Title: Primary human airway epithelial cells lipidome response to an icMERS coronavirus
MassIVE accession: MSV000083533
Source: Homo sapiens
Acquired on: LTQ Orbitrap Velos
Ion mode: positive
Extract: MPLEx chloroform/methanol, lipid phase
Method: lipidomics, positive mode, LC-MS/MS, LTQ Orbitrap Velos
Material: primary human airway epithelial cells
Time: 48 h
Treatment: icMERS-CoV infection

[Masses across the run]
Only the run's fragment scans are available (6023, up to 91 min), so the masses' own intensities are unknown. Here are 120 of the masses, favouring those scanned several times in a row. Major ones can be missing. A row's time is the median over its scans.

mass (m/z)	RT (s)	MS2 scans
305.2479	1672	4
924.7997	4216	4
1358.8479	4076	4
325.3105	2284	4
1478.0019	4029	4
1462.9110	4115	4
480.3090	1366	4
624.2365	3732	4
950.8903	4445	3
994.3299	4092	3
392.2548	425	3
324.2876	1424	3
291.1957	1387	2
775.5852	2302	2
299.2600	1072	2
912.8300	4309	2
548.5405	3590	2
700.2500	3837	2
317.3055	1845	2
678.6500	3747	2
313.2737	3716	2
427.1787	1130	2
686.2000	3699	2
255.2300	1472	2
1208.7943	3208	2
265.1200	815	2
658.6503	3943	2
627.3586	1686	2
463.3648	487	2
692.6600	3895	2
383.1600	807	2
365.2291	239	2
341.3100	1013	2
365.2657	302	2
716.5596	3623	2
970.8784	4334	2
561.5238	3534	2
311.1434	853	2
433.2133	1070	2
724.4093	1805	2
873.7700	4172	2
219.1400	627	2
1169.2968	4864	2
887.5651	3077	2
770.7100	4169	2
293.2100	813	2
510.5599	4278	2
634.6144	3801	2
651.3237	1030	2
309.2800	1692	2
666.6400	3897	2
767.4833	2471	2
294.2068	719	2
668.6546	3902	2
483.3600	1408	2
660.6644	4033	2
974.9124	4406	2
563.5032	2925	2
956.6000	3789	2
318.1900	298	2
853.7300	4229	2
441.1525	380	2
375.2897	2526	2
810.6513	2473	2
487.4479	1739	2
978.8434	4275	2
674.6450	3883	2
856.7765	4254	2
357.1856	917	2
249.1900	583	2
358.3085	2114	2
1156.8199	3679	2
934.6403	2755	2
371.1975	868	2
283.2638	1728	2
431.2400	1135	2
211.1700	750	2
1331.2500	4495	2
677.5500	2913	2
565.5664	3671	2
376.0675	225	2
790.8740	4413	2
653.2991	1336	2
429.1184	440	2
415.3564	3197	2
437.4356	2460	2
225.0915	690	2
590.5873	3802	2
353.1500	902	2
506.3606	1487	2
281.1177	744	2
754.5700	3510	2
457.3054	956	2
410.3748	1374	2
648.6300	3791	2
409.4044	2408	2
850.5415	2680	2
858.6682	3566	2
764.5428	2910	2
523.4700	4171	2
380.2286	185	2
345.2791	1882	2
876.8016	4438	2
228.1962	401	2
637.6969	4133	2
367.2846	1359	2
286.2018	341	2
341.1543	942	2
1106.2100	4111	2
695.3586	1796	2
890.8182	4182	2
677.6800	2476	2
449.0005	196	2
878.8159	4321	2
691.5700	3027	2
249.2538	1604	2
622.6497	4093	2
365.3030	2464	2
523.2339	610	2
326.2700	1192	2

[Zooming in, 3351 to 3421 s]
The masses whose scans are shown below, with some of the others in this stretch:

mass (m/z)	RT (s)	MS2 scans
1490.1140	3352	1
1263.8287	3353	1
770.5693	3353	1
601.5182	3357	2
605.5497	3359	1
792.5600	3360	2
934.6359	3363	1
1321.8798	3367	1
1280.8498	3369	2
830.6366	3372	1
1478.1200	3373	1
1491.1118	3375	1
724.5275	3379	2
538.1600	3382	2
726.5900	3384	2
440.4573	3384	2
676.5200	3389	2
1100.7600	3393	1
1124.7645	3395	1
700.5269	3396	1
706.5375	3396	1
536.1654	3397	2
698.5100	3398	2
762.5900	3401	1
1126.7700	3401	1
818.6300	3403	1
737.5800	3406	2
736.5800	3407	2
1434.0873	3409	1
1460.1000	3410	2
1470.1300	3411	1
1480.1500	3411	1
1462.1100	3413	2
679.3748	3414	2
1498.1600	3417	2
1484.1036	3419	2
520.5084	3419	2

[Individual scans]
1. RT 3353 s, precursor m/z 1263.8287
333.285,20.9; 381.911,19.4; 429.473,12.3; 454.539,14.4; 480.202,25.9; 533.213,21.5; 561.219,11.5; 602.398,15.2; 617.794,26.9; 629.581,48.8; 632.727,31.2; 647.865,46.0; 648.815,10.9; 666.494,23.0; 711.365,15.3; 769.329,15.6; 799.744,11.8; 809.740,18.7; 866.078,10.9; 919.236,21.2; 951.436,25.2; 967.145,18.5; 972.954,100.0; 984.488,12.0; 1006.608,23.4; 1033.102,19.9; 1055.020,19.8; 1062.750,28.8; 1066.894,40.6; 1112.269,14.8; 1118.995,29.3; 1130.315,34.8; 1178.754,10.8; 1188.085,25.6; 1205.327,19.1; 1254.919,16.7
Ion formula probably C65H119N2O21+. A better scan would help confirm this. Much of the strong signal is not assigned to this ion.

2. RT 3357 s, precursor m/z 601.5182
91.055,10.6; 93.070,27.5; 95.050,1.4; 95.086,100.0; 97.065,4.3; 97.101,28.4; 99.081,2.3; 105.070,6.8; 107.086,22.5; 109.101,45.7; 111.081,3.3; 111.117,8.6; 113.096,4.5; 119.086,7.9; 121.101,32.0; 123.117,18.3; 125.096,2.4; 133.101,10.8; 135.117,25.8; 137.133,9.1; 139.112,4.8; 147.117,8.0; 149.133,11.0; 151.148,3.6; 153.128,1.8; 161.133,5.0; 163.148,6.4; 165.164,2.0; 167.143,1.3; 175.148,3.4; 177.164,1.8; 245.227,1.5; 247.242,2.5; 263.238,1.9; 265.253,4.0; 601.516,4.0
C39H69O4+; most likely C39H70O5 as [M+H-H2O]+. No structure assigned. Confidence 0.92. Likely class: Glycerolipids.
Assigned peaks: 91.055 C7H7+ | 93.070 C7H9+ | 95.086 C7H11+ | 97.065 C6H9O+ | 97.101 C7H13+ | 105.070 C8H9+ | 107.086 C8H11+ | 109.101 C8H13+ | 111.117 C8H15+ | 113.096 C7H13O+ | 119.086 C9H11+ | 121.101 C9H13+ | 123.117 C9H15+ | 133.101 C10H13+ | 135.117 C10H15+ | 137.133 C10H17+ | 139.112 C9H15O+ | 147.117 C11H15+ | 149.133 C11H17+ | 161.133 C12H17+ | 163.148 C12H19+ | 601.516 C39H69O4+ (precursor)

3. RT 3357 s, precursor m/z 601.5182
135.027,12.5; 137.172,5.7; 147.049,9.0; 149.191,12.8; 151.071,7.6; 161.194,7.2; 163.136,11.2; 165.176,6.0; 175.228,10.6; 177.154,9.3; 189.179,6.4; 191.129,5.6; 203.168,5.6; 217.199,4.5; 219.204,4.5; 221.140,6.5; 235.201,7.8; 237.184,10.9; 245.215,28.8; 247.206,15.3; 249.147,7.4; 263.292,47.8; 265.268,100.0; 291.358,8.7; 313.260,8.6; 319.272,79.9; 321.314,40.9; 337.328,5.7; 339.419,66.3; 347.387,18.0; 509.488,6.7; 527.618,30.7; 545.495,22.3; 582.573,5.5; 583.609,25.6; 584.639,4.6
Composition C39H69O4+; not identified further. A better scan would help confirm this.

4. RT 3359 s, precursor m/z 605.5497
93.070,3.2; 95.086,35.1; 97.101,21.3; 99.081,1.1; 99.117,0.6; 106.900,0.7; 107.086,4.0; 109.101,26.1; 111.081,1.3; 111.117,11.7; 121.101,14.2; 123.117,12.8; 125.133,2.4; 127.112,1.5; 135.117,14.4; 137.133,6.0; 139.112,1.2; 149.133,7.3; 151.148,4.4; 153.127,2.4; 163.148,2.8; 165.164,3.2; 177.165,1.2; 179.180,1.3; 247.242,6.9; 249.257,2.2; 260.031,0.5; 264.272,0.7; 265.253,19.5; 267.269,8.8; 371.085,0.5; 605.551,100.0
C39H73O4+; most likely C39H74O5 as [M+H-H2O]+. No structure assigned. Confidence 0.95. Likely class: Glycerolipids.
Assigned peaks: 93.070 C7H9+ | 95.086 C7H11+ | 97.101 C7H13+ | 107.086 C8H11+ | 109.101 C8H13+ | 111.117 C8H15+ | 121.101 C9H13+ | 123.117 C9H15+ | 125.133 C9H17+ | 127.112 C8H15O+ | 135.117 C10H15+ | 137.133 C10H17+ | 149.133 C11H17+ | 151.148 C11H19+ | 153.127 C10H17O+ | 163.148 C12H19+ | 165.164 C12H21+ | 247.242 C18H31+ | 249.257 C18H33+ | 265.253 C18H33O+ | 267.269 C18H35O+ | 605.551 C39H73O4+ (precursor)

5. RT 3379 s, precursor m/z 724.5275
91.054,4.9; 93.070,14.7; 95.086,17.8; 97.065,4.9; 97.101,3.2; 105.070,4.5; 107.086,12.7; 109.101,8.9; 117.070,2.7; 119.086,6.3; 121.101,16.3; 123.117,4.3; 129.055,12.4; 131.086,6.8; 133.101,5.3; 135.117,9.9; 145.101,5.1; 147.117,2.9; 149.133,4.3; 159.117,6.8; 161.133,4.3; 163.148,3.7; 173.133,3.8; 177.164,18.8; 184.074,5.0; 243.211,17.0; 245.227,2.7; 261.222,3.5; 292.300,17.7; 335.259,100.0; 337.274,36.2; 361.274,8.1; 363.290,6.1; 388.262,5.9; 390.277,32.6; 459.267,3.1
Composition C41H75NO7P+; not identified further. Confidence 0.99. Likely class: Glycerophospholipids.
Assigned peaks: 91.054 C7H7+ | 93.070 C7H9+ | 95.086 C7H11+ | 97.065 C6H9O+ | 105.070 C8H9+ | 107.086 C8H11+ | 109.101 C8H13+ | 119.086 C9H11+ | 121.101 C9H13+ | 123.117 C9H15+ | 129.055 C6H9O3+ | 131.086 C10H11+ | 133.101 C10H13+ | 135.117 C10H15+ | 145.101 C11H13+ | 149.133 C11H17+ | 159.117 C12H15+ | 161.133 C12H17+ | 177.164 C13H21+ | 184.074 C5H15NO4P+ | 243.211 C18H27+ | 292.300 C20H38N+ | 335.259 C21H35O3+ | 337.274 C21H37O3+ | 361.274 C23H37O3+ | 363.290 C23H39O3+ | 390.277 C20H41NO4P+

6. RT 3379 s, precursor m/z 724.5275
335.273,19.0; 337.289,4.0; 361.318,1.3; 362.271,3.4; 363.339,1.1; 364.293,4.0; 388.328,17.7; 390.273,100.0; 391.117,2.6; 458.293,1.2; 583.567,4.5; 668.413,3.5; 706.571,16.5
Composition C41H75NO7P+; not identified further. A better scan would help confirm this.

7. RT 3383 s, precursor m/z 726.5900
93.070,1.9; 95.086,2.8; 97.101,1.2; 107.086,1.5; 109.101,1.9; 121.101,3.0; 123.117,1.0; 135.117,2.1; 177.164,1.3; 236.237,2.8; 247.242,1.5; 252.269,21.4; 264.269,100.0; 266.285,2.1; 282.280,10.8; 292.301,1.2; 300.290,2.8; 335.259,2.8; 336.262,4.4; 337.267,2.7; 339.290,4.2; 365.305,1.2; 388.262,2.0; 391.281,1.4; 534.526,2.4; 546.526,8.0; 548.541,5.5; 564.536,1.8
The fragments point to hexosylceramide: HexCer 18:1;O2/18:1, C42H79NO8, [M+H]+. Double-bond positions are not determined.
Assigned peaks: 252.269 C17H34N+ | 264.269 C18H34N+ | 282.280 C18H36NO+ | 339.290 C21H39O3+ | 546.526 C36H68NO2+ | 548.541 C36H70NO2+

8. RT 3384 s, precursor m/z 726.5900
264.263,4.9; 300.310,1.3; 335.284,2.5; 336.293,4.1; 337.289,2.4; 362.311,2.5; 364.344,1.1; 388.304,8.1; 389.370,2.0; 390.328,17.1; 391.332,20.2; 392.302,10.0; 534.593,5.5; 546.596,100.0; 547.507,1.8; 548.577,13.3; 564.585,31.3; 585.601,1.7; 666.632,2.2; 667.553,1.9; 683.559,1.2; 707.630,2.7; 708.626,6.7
C42H80NO8+; most likely C42H79NO8 as [M+H]+. No structure assigned. Confidence 0.91. Likely class: Sphingolipids. A better scan would help confirm this.
Assigned peaks: 390.328 C29H42+• | 392.302 C20H42NO6+ | 546.596 C38H76N+ | 548.577 C37H74NO+

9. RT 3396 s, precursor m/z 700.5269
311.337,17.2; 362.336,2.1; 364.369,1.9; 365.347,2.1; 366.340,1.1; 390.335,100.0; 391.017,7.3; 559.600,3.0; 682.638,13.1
Ion formula probably C39H75NO7P+. A better scan would help confirm this.

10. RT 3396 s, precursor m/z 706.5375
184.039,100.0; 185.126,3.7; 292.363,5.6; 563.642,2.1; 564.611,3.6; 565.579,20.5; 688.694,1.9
Ion formula probably C38H77NO8P+. Confidence 0.77. Likely class: Glycerophospholipids.
Assigned peaks: 184.039 C11H6NO2+

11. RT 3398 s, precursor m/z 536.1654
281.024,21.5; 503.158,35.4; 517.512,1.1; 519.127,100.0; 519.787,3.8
Reads as siloxane background ion. A better scan would help confirm this. Confidence 0.93.

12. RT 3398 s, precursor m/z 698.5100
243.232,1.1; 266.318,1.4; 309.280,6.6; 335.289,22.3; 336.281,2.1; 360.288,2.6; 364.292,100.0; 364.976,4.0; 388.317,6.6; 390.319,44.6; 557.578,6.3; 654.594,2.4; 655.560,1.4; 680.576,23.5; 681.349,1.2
Composition C39H73NO7P+; not identified further. A better scan would help confirm this.

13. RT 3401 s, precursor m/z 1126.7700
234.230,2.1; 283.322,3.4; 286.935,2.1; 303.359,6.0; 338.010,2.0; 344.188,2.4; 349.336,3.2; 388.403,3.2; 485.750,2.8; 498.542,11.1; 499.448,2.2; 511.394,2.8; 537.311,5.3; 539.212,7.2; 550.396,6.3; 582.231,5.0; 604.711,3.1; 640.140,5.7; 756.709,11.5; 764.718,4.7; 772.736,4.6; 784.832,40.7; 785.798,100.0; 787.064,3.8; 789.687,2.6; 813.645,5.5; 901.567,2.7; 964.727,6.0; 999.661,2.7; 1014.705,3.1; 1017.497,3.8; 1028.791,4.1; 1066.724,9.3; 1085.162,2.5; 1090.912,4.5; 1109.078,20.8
Ion formula probably C52H100N15O12+. Confidence 0.57.

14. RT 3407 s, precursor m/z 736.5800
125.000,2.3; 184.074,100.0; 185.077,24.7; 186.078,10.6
A weak lead: PC O-32:0;O, C40H82NO8P, [M+H]+. Confidence 0.83.
Assigned peaks: 184.074 C5H15NO4P+

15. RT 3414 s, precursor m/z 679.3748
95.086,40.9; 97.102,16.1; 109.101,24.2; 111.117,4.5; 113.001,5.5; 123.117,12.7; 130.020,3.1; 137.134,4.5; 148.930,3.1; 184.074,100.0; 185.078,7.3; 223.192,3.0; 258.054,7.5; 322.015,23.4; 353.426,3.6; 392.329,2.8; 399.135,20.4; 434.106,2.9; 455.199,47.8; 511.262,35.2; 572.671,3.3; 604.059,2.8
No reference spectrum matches. Formula: undetermined. By mass alone: 123.117 C9H15+, 109.101 C8H13+, 97.102 C7H13+, 95.086 C7H11+.

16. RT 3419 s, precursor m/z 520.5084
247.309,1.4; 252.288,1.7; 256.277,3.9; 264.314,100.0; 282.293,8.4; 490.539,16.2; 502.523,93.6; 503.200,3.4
Composition C34H66NO2+; not identified further. A better scan would help confirm this. Much of the strong signal is not assigned to this ion.

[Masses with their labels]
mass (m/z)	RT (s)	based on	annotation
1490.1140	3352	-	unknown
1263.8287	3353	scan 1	tentatively C65H119N2O21+ (the spectrum may be mixed)
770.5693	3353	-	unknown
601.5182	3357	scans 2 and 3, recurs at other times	probably C39H70O5 [M+H-H2O]+ (perhaps background, or a peak's tail)
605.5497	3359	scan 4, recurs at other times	probably C39H74O5 [M+H-H2O]+ (perhaps background, or a peak's tail)
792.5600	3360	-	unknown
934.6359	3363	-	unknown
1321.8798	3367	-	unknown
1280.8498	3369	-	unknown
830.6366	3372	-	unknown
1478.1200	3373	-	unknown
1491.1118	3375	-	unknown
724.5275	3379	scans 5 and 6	C41H75NO7P+
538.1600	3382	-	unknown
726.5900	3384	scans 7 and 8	HexCer 18:1;O2/18:1, C42H79NO8 [M+H]+
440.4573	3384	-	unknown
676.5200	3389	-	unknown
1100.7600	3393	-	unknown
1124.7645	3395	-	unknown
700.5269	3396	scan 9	tentatively C39H75NO7P+
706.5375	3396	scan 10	tentatively C38H77NO8P+
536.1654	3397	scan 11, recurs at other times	probably a siloxane background ion (perhaps background, or a peak's tail)
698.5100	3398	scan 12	probably C39H73NO7P+
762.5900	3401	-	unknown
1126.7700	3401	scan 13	tentatively C52H100N15O12+
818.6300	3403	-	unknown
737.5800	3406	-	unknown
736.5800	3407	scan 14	tentatively PC O-32:0;O, C40H82NO8P [M+H]+
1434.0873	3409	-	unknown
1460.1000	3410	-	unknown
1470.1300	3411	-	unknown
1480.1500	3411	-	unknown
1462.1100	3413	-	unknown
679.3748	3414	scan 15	unknown
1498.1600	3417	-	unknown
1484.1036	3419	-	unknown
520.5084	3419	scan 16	probably C34H66NO2+ (the spectrum may be mixed)